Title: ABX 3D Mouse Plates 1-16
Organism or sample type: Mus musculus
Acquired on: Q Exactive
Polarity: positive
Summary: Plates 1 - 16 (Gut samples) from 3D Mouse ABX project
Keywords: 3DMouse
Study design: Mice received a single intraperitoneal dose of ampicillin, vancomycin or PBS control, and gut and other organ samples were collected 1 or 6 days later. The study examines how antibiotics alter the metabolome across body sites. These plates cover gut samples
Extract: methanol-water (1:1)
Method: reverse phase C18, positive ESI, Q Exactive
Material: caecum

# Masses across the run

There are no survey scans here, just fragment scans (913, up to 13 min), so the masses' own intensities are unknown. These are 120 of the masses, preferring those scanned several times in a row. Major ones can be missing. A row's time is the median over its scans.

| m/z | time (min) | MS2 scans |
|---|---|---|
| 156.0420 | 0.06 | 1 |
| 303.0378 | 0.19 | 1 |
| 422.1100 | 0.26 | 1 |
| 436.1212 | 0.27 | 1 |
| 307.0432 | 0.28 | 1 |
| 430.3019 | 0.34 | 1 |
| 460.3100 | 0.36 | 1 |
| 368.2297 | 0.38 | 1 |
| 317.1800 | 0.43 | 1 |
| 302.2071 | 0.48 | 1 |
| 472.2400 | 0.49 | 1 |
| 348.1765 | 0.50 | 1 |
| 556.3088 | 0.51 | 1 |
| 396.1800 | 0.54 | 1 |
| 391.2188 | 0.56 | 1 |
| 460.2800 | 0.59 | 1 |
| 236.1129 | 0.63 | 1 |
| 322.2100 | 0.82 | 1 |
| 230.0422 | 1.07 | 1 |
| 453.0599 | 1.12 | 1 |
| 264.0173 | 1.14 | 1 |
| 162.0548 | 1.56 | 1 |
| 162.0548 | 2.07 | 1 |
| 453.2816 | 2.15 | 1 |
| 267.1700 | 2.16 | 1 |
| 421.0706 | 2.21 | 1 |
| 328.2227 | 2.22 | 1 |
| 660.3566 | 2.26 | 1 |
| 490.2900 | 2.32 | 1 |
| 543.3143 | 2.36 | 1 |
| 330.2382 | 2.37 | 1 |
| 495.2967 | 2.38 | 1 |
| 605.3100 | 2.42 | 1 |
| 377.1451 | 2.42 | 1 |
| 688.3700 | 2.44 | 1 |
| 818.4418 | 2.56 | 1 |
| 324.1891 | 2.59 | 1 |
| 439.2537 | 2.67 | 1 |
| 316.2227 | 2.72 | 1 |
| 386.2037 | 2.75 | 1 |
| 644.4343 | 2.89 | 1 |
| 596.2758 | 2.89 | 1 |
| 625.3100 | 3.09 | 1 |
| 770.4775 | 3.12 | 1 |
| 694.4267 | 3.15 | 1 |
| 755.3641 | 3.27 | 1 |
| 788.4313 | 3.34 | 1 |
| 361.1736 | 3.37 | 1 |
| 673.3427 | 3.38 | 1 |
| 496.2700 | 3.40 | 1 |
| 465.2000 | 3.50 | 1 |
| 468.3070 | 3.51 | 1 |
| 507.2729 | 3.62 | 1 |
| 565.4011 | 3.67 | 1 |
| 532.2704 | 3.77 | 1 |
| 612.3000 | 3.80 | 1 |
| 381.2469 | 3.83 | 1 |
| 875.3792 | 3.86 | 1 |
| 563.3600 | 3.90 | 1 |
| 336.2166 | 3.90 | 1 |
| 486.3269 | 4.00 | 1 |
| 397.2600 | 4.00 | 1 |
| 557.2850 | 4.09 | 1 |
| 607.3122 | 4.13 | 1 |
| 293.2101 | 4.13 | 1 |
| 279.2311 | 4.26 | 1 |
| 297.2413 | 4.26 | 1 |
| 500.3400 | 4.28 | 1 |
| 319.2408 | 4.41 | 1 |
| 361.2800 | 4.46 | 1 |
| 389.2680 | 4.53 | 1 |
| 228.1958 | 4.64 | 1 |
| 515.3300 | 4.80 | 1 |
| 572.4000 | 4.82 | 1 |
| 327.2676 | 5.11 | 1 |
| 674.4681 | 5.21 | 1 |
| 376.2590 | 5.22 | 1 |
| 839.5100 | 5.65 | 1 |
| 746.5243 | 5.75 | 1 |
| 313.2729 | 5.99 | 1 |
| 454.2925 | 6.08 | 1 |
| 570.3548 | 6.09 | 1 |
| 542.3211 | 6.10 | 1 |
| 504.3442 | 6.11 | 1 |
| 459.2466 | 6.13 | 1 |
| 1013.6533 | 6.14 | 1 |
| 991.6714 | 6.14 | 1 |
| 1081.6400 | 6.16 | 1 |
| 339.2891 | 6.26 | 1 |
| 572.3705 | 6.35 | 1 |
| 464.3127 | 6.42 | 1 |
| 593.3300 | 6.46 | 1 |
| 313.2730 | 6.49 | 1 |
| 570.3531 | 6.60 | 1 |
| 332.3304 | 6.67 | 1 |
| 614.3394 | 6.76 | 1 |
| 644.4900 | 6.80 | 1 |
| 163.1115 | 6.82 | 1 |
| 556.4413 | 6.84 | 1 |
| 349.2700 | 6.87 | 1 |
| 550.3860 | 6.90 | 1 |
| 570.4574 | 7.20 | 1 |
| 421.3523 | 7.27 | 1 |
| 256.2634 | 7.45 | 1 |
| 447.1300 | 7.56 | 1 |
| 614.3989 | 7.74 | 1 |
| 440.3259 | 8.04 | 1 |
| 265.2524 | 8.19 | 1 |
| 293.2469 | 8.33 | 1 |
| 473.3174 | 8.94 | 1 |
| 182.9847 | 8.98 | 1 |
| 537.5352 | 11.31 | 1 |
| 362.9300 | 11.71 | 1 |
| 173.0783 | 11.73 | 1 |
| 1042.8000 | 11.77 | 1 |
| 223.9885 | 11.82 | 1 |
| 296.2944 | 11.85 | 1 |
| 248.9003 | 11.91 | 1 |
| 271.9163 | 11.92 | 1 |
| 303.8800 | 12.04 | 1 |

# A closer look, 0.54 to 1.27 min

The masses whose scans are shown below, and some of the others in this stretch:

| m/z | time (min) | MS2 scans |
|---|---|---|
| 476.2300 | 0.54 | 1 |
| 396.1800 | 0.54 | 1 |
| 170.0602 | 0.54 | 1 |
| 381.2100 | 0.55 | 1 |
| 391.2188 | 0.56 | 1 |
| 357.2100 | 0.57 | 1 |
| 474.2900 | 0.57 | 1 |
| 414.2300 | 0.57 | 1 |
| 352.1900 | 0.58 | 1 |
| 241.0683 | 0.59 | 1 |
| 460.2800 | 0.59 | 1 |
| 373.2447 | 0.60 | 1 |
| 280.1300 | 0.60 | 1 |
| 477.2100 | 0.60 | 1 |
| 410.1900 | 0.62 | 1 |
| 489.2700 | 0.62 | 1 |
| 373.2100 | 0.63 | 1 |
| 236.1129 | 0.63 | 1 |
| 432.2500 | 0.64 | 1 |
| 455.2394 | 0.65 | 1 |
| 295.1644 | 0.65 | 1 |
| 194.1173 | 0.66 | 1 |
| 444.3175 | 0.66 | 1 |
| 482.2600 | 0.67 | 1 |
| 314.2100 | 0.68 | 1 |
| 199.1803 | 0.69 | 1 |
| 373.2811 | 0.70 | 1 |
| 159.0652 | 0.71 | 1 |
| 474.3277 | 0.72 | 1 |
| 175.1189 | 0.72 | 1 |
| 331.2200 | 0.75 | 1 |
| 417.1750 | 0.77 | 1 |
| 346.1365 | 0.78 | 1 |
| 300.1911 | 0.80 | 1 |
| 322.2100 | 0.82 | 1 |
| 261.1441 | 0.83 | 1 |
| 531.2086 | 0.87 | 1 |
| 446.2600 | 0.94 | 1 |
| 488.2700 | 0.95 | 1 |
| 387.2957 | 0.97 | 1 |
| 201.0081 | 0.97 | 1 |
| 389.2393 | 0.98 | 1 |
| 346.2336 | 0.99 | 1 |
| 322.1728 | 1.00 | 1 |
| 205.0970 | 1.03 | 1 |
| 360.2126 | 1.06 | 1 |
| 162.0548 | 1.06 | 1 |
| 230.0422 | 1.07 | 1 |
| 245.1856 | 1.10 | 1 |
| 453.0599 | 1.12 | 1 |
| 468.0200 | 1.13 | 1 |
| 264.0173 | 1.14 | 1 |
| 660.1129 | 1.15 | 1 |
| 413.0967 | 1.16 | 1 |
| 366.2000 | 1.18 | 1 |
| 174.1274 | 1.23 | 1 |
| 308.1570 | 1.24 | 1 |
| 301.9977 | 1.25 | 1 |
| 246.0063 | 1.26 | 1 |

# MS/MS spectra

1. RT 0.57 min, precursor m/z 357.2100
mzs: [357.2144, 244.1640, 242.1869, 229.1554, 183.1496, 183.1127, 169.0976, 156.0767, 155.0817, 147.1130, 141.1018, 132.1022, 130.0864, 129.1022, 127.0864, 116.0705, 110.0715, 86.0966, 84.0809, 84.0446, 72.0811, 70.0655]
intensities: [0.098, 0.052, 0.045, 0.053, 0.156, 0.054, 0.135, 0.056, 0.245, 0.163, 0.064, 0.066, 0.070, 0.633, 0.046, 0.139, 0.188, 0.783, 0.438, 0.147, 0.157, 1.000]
Ion C16H29N4O5+, likely [M+H]+ of C16H28N4O5; structure open. (p = 0.72).
Peaks: 357.2144 C16H29N4O5+ (precursor); 242.1869 C12H24N3O2+; 229.1554 C11H21N2O3+; 183.1496 C10H19N2O+; 183.1127 C9H15N2O2+; 169.0976 C8H13N2O2+; 156.0767 C6H10N3O2+; 155.0817 C7H11N2O2+; 147.1130 C6H15N2O2+; 141.1018 C7H13N2O+; 132.1022 C6H14NO2+; 130.0864 C6H12NO2+; 129.1022 C6H13N2O+; 127.0864 C6H11N2O+; 116.0705 C5H10NO2+; 110.0715 C5H8N3+; 86.0966 C5H12N+; 84.0809 C5H10N+; 84.0446 C4H6NO+; 72.0811 C4H10N+; 70.0655 C4H8N+

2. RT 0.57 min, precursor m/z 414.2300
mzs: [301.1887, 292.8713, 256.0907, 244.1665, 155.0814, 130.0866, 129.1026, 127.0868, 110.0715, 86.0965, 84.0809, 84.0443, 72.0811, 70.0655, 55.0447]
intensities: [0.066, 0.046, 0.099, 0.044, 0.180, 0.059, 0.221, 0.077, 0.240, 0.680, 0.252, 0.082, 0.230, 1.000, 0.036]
Fragments with one fitting formula: 155.0814 C7H11N2O2+, 130.0866 C6H12NO2+, 129.1026 C6H13N2O+, 127.0868 C6H11N2O+, 110.0715 C5H8N3+, 86.0965 C5H12N+, 84.0809 C5H10N+, 84.0443 C4H6NO+, 72.0811 C4H10N+, 70.0655 C4H8N+. Often a marker: 110.0715 (histidine immonium), 86.0965 (leucine or isoleucine immonium), 84.0809 (lysine or pipecolate immonium); isomers are possible. No confident formula. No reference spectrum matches.

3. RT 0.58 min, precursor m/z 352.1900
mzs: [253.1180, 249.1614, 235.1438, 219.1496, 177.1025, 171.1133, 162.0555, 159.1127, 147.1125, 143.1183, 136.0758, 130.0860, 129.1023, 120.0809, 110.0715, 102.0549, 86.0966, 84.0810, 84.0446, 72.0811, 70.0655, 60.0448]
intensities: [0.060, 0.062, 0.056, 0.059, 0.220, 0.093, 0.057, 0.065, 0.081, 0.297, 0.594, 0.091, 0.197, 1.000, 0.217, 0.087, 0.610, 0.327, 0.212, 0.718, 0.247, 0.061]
Ion formula probably C14H30N3O5S+. This ion alone may not settle the call. (p = 0.82).
Peaks: 235.1438 C13H19N2O2+; 219.1496 C13H19N2O+; 177.1025 C10H13N2O+; 171.1133 C8H15N2O2+; 162.0555 C9H8NO2+; 159.1127 C7H15N2O2+; 147.1125 C6H15N2O2+; 143.1183 C7H15N2O+; 136.0758 C8H10NO+; 130.0860 C6H12NO2+; 129.1023 C6H13N2O+; 120.0809 C8H10N+; 110.0715 C5H8N3+; 102.0549 C4H8NO2+; 86.0966 C5H12N+; 84.0810 C5H10N+; 84.0446 C4H6NO+; 72.0811 C4H10N+; 70.0655 C4H8N+; 60.0448 C2H6NO+

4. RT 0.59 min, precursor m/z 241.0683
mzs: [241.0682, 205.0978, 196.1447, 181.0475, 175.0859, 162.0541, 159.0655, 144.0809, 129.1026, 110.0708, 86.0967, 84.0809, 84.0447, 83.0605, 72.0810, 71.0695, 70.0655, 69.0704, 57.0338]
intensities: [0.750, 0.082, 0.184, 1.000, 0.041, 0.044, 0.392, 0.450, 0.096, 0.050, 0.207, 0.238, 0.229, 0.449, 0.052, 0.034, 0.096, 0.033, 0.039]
Neutral losses: C2H4O2 to 181.0475. Fragments with one fitting formula: 110.0708 C5H8N3+, 84.0447 C4H6NO+, 83.0605 C4H7N2+, 70.0655 C4H8N+. Often a marker: 84.0447 (glutamate or glutamine fragment); isomers are possible. No confident formula. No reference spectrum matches.

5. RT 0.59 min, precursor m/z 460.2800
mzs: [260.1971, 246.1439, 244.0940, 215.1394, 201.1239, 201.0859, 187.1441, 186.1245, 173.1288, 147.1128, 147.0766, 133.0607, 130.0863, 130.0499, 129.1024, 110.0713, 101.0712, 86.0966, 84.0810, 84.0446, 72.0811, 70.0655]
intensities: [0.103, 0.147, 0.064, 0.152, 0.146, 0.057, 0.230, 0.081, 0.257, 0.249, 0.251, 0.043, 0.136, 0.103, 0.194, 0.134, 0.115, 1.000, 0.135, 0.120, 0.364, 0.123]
Ion formula probably C21H44NNaO6P+. The call may need more than this one scan. (p = 0.58).
Peaks: 130.0863 C6H12NO2+; 130.0499 C5H8NO3+; 86.0966 C5H12N+; 84.0810 C5H10N+; 84.0446 C4H6NO+; 72.0811 C4H10N+; 70.0655 C4H8N+

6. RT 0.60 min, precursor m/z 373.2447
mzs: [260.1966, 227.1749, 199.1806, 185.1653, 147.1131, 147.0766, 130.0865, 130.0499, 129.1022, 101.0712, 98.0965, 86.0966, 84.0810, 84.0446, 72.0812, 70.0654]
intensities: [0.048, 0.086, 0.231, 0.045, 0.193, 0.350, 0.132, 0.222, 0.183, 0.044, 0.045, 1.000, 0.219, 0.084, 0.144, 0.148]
Tentatively Ile-Ile-Gln, CCC(C)C(N)C(=O)NC(C(=O)NC(CCC(N)=O)C(=O)O)C(C)CC or a related isomer (C17H32N4O5, [M+H]+). (p = 0.52).
Structure candidates for C17H32N4O5 [M+H]+, most likely first: Ile-Ile-Gln, CCC(C)C(N)C(=O)NC(C(=O)NC(CCC(N)=O)C(=O)O)C(C)CC 12%; Ile-Leu-Gln, CCC(C)C(N)C(=O)NC(CC(C)C)C(=O)NC(CCC(N)=O)C(=O)O 4%; Leu-Leu-Gln, CC(C)CC(N)C(=O)NC(CC(C)C)C(=O)NC(CCC(N)=O)C(=O)O 3%; other 81%
Peaks: 260.1966 C12H26N3O3+; 227.1749 C12H23N2O2+; 199.1806 C11H23N2O+; 185.1653 C10H21N2O+; 147.1131 C6H15N2O2+; 147.0766 C5H11N2O3+; 130.0865 C6H12NO2+; 130.0499 C5H8NO3+; 129.1022 C6H13N2O+; 101.0712 C4H9N2O+; 98.0965 C6H12N+; 86.0966 C5H12N+; 84.0810 C5H10N+; 84.0446 C4H6NO+; 72.0812 C4H10N+; 70.0654 C4H8N+

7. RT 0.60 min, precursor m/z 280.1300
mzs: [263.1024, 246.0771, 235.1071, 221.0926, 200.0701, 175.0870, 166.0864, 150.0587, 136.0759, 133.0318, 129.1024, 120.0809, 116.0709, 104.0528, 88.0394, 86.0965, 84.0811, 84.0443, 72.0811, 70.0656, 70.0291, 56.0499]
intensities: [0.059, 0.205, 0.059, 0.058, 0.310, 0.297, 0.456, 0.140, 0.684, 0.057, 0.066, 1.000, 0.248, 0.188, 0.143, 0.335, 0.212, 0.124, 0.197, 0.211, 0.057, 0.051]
Ion C13H18N3O4+, likely [M+H]+ of C13H17N3O4; structure open. (p = 0.93). Class: Carboxylic acids and derivatives.
Structure candidates for C13H17N3O4 [M+H]+, most likely first: Gly-Gly-Phe, NCC(=O)NCC(=O)NC(Cc1ccccc1)C(=O)O 23%; other 77%
Peaks: 263.1024 C13H15N2O4+ (loss of NH3); 235.1071 C12H15N2O3+ (loss of CH3NO); 221.0926 C11H13N2O3+ (loss of C2H5NO); 200.0701 C12H10NO2+; 175.0870 C10H11N2O+; 166.0864 C9H12NO2+; 136.0759 C8H10NO+; 129.1024 C6H13N2O+; 120.0809 C8H10N+; 116.0709 C5H10NO2+; 88.0394 C3H6NO2+; 86.0965 C5H12N+; 84.0811 C5H10N+; 84.0443 C4H6NO+; 72.0811 C4H10N+; 70.0656 C4H8N+; 70.0291 C3H4NO+; 56.0499 C3H6N+

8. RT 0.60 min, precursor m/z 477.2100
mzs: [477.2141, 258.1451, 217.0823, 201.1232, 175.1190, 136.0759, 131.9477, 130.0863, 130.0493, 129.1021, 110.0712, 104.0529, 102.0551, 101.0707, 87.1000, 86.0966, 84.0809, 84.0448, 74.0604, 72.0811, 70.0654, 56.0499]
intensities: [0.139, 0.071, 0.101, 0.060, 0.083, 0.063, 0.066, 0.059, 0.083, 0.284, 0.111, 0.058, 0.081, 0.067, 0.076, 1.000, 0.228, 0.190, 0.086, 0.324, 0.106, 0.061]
Ion formula probably C18H33N6O7S+. This scan alone may not settle the call. (p = 0.62).
Peaks: 477.2141 C18H33N6O7S+ (precursor); 258.1451 C11H20N3O4+; 201.1232 C9H17N2O3+; 175.1190 C6H15N4O2+; 136.0759 C8H10NO+; 130.0863 C6H12NO2+; 130.0493 C5H8NO3+; 129.1021 C6H13N2O+; 110.0712 C5H8N3+; 104.0529 C4H10NS+; 102.0551 C4H8NO2+; 101.0707 C4H9N2O+; 86.0966 C5H12N+; 84.0809 C5H10N+; 84.0448 C4H6NO+; 74.0604 C3H8NO+; 72.0811 C4H10N+; 70.0654 C4H8N+; 56.0499 C3H6N+

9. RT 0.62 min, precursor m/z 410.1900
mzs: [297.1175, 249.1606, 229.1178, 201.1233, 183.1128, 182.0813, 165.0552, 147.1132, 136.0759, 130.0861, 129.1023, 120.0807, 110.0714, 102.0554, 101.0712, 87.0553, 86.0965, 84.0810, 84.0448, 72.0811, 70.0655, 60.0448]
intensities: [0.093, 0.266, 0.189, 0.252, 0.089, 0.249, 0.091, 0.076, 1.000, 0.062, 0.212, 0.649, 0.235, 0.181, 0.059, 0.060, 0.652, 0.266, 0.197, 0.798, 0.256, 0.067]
Tentatively Ile-Asp-Tyr, CCC(C)C(N)C(=O)NC(CC(=O)O)C(=O)NC(Cc1ccc(O)cc1)C(=O)O or a related isomer (C19H27N3O7, [M+H]+). (p = 0.52).
Structure candidates for C19H27N3O7 [M+H]+, most likely first: Ile-Asp-Tyr, CCC(C)C(N)C(=O)NC(CC(=O)O)C(=O)NC(Cc1ccc(O)cc1)C(=O)O 20%; Leu-Asp-Tyr, CC(C)CC(N)C(=O)NC(CC(=O)O)C(=O)NC(Cc1ccc(O)cc1)C(=O)O 8%; other 72%
Peaks: 249.1606 C14H21N2O2+; 229.1178 C10H17N2O4+; 201.1233 C9H17N2O3+; 183.1128 C9H15N2O2+; 182.0813 C9H12NO3+; 165.0552 C9H9O3+; 147.1132 C6H15N2O2+; 136.0759 C8H10NO+; 130.0861 C6H12NO2+; 129.1023 C6H13N2O+; 120.0807 C8H10N+; 110.0714 C5H8N3+; 102.0554 C4H8NO2+; 101.0712 C4H9N2O+; 87.0553 C3H7N2O+; 86.0965 C5H12N+; 84.0810 C5H10N+; 84.0448 C4H6NO+; 72.0811 C4H10N+; 70.0655 C4H8N+; 60.0448 C2H6NO+

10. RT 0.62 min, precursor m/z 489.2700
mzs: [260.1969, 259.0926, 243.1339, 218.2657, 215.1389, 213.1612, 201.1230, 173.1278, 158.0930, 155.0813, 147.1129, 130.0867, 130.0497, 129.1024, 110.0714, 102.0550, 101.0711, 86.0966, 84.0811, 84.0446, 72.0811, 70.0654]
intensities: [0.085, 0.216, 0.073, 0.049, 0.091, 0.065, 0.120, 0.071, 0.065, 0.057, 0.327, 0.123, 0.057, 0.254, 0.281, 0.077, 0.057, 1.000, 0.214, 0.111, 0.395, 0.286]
Fragments with one fitting formula: 155.0813 C7H11N2O2+, 147.1129 C6H15N2O2+, 130.0867 C6H12NO2+, 130.0497 C5H8NO3+, 129.1024 C6H13N2O+, 110.0714 C5H8N3+, 102.0550 C4H8NO2+, 101.0711 C4H9N2O+, 86.0966 C5H12N+, 84.0811 C5H10N+, 84.0446 C4H6NO+, 72.0811 C4H10N+, 70.0654 C4H8N+. Often a marker: 110.0714 (histidine immonium), 86.0966 (leucine or isoleucine immonium), 84.0811 (lysine or pipecolate immonium); isomers are possible. Formula candidates: C25H37N4O6+ 0.22. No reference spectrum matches.

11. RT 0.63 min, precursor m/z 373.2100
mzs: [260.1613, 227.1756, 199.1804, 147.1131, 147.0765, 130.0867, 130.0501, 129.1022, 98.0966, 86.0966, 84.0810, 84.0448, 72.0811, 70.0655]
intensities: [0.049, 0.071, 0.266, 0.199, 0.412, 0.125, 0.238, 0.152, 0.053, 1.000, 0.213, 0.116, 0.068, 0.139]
Fragments with one fitting formula: 147.1131 C6H15N2O2+, 147.0765 C5H11N2O3+, 130.0867 C6H12NO2+, 130.0501 C5H8NO3+, 129.1022 C6H13N2O+, 98.0966 C6H12N+, 86.0966 C5H12N+, 84.0810 C5H10N+, 84.0448 C4H6NO+, 72.0811 C4H10N+, 70.0655 C4H8N+. Often a marker: 86.0966 (leucine or isoleucine immonium), 84.0810 (lysine or pipecolate immonium); isomers are possible. No confident formula. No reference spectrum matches.

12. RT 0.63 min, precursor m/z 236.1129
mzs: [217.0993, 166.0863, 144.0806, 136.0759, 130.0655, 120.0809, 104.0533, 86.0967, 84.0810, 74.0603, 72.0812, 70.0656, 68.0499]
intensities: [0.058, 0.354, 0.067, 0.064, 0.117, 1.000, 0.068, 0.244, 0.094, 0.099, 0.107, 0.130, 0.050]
Composition C9H18NO6+; not identified further. This scan alone may not settle the call. (p = 0.98)

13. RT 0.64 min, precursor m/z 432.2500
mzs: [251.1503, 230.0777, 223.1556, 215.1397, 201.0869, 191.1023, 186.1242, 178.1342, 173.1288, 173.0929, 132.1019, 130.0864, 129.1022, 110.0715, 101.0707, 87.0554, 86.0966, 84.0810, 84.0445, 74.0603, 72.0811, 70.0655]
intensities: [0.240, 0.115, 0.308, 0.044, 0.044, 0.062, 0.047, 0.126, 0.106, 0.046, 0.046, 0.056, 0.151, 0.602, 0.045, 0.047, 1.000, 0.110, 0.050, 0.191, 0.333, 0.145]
Fragments with one fitting formula: 173.1288 C8H17N2O2+, 130.0864 C6H12NO2+, 129.1022 C6H13N2O+, 110.0715 C5H8N3+, 86.0966 C5H12N+, 84.0810 C5H10N+, 84.0445 C4H6NO+, 74.0603 C3H8NO+, 72.0811 C4H10N+, 70.0655 C4H8N+. Often a marker: 110.0715 (histidine immonium); isomers are possible. No confident formula. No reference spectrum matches.

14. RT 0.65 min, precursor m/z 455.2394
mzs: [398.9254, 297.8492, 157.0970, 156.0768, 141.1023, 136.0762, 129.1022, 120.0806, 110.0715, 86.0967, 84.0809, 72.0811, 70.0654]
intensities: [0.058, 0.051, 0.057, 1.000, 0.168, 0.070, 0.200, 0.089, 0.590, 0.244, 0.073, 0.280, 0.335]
Ion C23H31N6O4+, likely [M+H]+ of C23H30N6O4; structure open. (p = 0.99). Class: Polypeptides.
Structure candidates for C23H30N6O4 [M+H]+, most likely first: CCC(C)C(N)C(=O)NC(Cc1c[nH]c2ccccc12)C(=O)NC(Cc1cnc[nH]1)C(=O)O 21%; CC(C)CC(N)C(=O)NC(Cc1c[nH]c2ccccc12)C(=O)NC(Cc1cnc[nH]1)C(=O)O 9%; CCC(C)C(NC(=O)C(N)Cc1c[nH]c2ccccc12)C(=O)NC(Cc1cnc[nH]1)C(=O)O 4%; other 66%
Peaks: 157.0970 C7H13N2O2+; 156.0768 C6H10N3O2+; 141.1023 C7H13N2O+; 136.0762 C8H10NO+; 129.1022 C6H13N2O+; 120.0806 C8H10N+; 110.0715 C5H8N3+; 86.0967 C5H12N+; 84.0809 C5H10N+; 72.0811 C4H10N+; 70.0654 C4H8N+

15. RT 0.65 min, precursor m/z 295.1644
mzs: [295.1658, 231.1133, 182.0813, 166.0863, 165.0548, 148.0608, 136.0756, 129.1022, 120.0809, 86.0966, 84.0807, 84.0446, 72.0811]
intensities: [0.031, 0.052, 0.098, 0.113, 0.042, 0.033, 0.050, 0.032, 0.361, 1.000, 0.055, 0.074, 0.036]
Tentatively H-Leu-Tyr-OH, CC(C)CC(N)C(=O)NC(Cc1ccc(O)cc1)C(=O)O or a related isomer (C15H22N2O4, [M+H]+). (p = 0.55). Class: Carboxylic acids and derivatives.
Peaks: 295.1658 C15H23N2O4+ (precursor); 231.1133 C13H15N2O2+; 182.0813 C9H12NO3+; 166.0863 C9H12NO2+; 165.0548 C9H9O3+; 136.0756 C8H10NO+; 120.0809 C8H10N+; 86.0966 C5H12N+; 84.0807 C5H10N+; 84.0446 C4H6NO+

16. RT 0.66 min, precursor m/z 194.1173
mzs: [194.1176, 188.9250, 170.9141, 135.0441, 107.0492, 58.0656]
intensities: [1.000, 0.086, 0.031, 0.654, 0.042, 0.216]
Tentatively (4-carboxyphenyl)methyl-trimethylazanium, C[N+](C)(C)Cc1ccc(C(=O)O)cc1 (C11H16NO2, [M]+). (p = 0.57).
Structure candidates for C11H16NO2 [M]+, most likely first: (4-carboxyphenyl)methyl-trimethylazanium, C[N+](C)(C)Cc1ccc(C(=O)O)cc1 57%; (3-carboxyphenyl)methyl-trimethylazanium, C[N+](C)(C)Cc1cccc(C(=O)O)c1 6%; other 37%
Peaks: 194.1176 C11H16NO2+ (precursor); 135.0441 C8H7O2+ (loss of C3H9N); 107.0492 C7H7O+ (loss of C4H9NO); 58.0656 C3H8N+

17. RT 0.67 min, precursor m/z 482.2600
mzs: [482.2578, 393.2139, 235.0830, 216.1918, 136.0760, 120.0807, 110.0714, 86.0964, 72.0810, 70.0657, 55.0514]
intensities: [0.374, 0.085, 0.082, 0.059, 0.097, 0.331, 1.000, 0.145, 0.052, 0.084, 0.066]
Ion formula probably C20H37N5NaO7+. This ion alone may not settle the call. (p = 0.62).
Peaks: 482.2578 C20H37N5NaO7+ (precursor); 393.2139 C19H29N4O5+; 235.0830 C10H11N4O3+; 136.0760 C8H10NO+; 120.0807 C8H10N+; 110.0714 C5H8N3+; 86.0964 C5H12N+; 72.0810 C4H10N+; 70.0657 C4H8N+

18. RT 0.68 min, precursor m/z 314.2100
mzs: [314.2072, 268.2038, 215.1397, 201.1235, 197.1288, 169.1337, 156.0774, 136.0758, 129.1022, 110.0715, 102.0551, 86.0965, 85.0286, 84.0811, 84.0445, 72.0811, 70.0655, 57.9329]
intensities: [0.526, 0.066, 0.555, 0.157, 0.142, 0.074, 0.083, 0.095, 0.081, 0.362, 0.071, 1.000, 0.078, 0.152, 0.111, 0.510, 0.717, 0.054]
Ion C15H28N3O4+, likely [M+H]+ of C15H27N3O4; structure open. (p = 0.74).
Peaks: 314.2072 C15H28N3O4+ (precursor); 215.1397 C10H19N2O3+ (loss of C5H9NO); 201.1235 C9H17N2O3+; 197.1288 C10H17N2O2+; 169.1337 C9H17N2O+; 156.0774 C6H10N3O2+; 136.0758 C8H10NO+; 129.1022 C6H13N2O+; 110.0715 C5H8N3+; 102.0551 C4H8NO2+; 86.0965 C5H12N+; 85.0286 C4H5O2+; 84.0811 C5H10N+; 84.0445 C4H6NO+; 72.0811 C4H10N+; 70.0655 C4H8N+

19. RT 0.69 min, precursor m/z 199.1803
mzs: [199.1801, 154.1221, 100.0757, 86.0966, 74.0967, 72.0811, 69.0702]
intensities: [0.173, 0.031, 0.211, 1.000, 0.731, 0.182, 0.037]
Composition C11H23N2O+; not identified further. This scan alone may not settle the call. (p = 0.96).
Peaks: 199.1801 C11H23N2O+ (precursor); 100.0757 C5H10NO+ (loss of C6H13N); 86.0966 C5H12N+; 74.0967 C4H12N+; 72.0811 C4H10N+

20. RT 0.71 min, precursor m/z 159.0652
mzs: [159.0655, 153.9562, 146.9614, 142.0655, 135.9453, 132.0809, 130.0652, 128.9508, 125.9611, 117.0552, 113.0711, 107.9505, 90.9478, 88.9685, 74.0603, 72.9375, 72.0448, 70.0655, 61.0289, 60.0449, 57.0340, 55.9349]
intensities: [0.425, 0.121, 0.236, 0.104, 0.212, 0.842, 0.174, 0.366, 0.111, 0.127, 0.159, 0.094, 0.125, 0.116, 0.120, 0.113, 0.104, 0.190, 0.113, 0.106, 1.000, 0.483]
Neutral losses: C2H2O to 117.0552. Fragments with one fitting formula: 117.0552 C5H9O3+, 113.0711 C5H9N2O+, 61.0289 C2H5O2+, 57.0340 C3H5O+. No confident formula. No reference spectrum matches.

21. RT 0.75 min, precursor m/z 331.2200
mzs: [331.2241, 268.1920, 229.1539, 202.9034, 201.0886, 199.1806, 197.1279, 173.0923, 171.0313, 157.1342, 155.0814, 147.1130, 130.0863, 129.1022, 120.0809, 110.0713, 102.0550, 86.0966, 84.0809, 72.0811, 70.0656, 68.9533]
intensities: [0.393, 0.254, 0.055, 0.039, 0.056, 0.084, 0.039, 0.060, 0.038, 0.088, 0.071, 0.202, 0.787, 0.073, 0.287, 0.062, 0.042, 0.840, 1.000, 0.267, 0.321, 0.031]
Fragments with one fitting formula: 147.1130 C6H15N2O2+, 130.0863 C6H12NO2+, 129.1022 C6H13N2O+, 120.0809 C8H10N+, 110.0713 C5H8N3+, 86.0966 C5H12N+, 84.0809 C5H10N+, 72.0811 C4H10N+, 70.0656 C4H8N+. Often a marker: 120.0809 (phenylalanine immonium), 86.0966 (leucine or isoleucine immonium), 84.0809 (lysine or pipecolate immonium); isomers are possible. No confident formula. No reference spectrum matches.

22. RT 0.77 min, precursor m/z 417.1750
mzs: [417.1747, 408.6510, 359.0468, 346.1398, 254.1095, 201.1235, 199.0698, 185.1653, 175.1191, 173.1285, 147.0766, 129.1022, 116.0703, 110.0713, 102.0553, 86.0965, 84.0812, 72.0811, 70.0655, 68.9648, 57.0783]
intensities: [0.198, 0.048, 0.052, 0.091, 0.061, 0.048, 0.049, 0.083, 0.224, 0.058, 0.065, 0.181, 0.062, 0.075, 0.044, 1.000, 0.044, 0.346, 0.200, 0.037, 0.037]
Ion C18H26N4NaO6+, likely [M+Na]+ of C18H26N4O6; structure open. (p = 0.89). Class: Polypeptides.
Peaks: 417.1747 C18H26N4NaO6+ (precursor); 346.1398 C17H20N3O5+; 201.1235 C9H17N2O3+; 199.0698 C6H12N2NaO4+; 185.1653 C10H21N2O+; 175.1191 C6H15N4O2+; 173.1285 C8H17N2O2+; 147.0766 C5H11N2O3+; 129.1022 C6H13N2O+; 116.0703 C5H10NO2+; 110.0713 C5H8N3+; 102.0553 C4H8NO2+; 86.0965 C5H12N+; 84.0812 C5H10N+; 72.0811 C4H10N+; 70.0655 C4H8N+

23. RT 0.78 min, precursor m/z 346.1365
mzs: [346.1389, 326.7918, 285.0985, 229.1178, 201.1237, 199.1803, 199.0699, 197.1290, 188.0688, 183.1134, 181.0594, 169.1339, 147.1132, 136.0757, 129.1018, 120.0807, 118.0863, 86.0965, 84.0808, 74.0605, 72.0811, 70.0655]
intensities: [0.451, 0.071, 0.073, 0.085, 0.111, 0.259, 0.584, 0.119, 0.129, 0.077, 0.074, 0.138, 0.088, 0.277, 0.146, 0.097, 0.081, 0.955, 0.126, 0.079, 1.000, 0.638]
Ion C15H21N3NaO5+, likely [M+Na]+ of C15H21N3O5; structure open. This scan alone may not settle the call. (p = 0.76).
Structure candidates for C15H21N3O5 [M+Na]+, most likely first: Ser-Ala-Phe, CC(NC(=O)C(N)CO)C(=O)NC(Cc1ccccc1)C(=O)O 10%; Ala-Ser-Phe, CC(N)C(=O)NC(CO)C(=O)NC(Cc1ccccc1)C(=O)O 4%; other 86%
Peaks: 346.1389 C15H21N3NaO5+ (precursor); 229.1178 C10H17N2O4+; 201.1237 C9H17N2O3+; 199.0699 C6H12N2NaO4+; 197.1290 C10H17N2O2+; 188.0688 C9H11NNaO2+; 183.1134 C9H15N2O2+; 181.0594 C6H10N2NaO3+; 169.1339 C9H17N2O+; 147.1132 C6H15N2O2+; 136.0757 C8H10NO+; 129.1018 C6H13N2O+; 120.0807 C8H10N+; 118.0863 C5H12NO2+; 86.0965 C5H12N+; 84.0808 C5H10N+; 74.0605 C3H8NO+; 72.0811 C4H10N+; 70.0655 C4H8N+

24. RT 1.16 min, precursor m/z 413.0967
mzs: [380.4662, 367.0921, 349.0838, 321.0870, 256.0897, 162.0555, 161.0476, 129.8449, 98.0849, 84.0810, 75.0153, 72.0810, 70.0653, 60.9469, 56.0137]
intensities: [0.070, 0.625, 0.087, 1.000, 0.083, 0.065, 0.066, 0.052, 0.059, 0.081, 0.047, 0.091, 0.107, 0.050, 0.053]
Neutral losses: CH2O2 to 367.0921. Formula candidates: C20H17N2O8+ 0.70. If right, neutral C20H16N2O8, [M+H]+. Under C20H17N2O8+: fragment formulas: 367.0921 C19H15N2O6+, 321.0870 C18H13N2O4+, 162.0555 C9H8NO2+, 70.0653 C4H8N+, 56.0137 C2H2NO+. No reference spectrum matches.

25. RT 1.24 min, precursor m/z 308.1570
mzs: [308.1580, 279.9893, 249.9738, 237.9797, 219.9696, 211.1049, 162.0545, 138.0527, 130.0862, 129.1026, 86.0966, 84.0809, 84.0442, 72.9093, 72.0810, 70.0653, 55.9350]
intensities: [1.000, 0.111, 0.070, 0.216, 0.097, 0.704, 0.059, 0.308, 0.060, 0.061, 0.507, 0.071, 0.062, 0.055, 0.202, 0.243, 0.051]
Ion C13H23N3NaO4+, likely [M+Na]+ of C13H23N3O4; structure open. (p = 0.91).
Peaks: 308.1580 C13H23N3NaO4+ (precursor); 211.1049 C8H16N2NaO3+ (loss of C5H7NO); 162.0545 C9H8NO2+; 138.0527 C5H9NNaO2+; 130.0862 C6H12NO2+; 129.1026 C6H13N2O+; 86.0966 C5H12N+; 84.0809 C5H10N+; 84.0442 C4H6NO+; 72.0810 C4H10N+; 70.0653 C4H8N+

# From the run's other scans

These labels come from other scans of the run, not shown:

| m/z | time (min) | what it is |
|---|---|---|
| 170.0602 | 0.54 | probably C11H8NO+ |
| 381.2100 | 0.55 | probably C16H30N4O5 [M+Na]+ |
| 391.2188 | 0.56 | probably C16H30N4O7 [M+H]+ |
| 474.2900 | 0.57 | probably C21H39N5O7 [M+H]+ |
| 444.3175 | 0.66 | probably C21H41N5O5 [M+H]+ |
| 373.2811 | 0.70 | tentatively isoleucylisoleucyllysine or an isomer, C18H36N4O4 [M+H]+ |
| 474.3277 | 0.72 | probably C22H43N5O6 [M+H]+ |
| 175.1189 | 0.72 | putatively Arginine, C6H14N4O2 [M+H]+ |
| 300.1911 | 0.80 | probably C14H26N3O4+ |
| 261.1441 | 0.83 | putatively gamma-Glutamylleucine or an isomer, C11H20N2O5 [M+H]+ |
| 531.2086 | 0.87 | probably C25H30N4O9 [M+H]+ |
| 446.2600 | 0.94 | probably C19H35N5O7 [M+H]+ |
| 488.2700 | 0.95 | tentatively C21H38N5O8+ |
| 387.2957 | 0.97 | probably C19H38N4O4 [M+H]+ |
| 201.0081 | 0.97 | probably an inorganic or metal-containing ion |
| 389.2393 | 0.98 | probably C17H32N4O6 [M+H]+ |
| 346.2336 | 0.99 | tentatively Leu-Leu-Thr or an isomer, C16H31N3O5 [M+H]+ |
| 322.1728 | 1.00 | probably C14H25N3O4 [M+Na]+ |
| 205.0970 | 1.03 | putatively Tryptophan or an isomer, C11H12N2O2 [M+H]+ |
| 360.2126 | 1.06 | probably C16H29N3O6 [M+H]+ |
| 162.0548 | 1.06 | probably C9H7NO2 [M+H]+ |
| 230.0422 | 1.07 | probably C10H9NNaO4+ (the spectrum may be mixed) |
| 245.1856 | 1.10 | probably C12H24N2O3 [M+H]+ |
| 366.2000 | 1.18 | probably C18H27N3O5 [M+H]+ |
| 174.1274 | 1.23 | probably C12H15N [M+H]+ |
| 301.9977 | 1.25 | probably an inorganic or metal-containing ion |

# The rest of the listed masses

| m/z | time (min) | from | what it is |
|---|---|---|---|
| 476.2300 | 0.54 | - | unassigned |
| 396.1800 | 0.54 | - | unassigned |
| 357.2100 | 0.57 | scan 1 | probably C16H28N4O5 [M+H]+ |
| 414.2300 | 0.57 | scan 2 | unassigned |
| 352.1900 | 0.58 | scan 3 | tentatively C14H30N3O5S+ |
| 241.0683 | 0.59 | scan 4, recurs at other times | unassigned (perhaps background, or a peak's tail) |
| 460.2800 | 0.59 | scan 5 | tentatively C21H44NNaO6P+ |
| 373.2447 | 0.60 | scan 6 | tentatively Ile-Ile-Gln or an isomer, C17H32N4O5 [M+H]+ |
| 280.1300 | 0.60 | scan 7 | probably C13H17N3O4 [M+H]+ |
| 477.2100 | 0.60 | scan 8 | tentatively C18H33N6O7S+ |
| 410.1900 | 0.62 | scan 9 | tentatively Ile-Asp-Tyr or an isomer, C19H27N3O7 [M+H]+ |
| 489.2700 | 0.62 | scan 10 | unassigned |
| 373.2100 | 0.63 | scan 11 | unassigned |
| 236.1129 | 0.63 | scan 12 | probably C9H18NO6+ |
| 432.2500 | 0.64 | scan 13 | unassigned |
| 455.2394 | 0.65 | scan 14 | probably C23H30N6O4 [M+H]+ |
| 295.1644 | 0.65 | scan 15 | tentatively H-Leu-Tyr-OH or an isomer, C15H22N2O4 [M+H]+ |
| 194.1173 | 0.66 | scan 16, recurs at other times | tentatively (4-carboxyphenyl)methyl-trimethylazanium, C11H16NO2 [M]+, usually a lab contaminant (perhaps background, or a peak's tail) |
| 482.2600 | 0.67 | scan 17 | tentatively C20H37N5NaO7+ |
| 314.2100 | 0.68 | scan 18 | probably C15H27N3O4 [M+H]+ |
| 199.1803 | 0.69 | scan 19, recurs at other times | probably C11H23N2O+ (perhaps background, or a peak's tail) |
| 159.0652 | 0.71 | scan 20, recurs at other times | unassigned (perhaps background, or a peak's tail) |
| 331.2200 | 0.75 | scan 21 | unassigned |
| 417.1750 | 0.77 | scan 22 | probably C18H26N4O6 [M+Na]+ |
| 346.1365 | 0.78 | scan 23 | probably C15H21N3O5 [M+Na]+ |
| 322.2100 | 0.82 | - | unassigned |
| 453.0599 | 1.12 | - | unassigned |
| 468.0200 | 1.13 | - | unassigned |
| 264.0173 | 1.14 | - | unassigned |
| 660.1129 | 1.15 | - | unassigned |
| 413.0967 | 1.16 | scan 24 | unassigned |
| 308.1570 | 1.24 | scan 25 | probably C13H23N3O4 [M+Na]+ |
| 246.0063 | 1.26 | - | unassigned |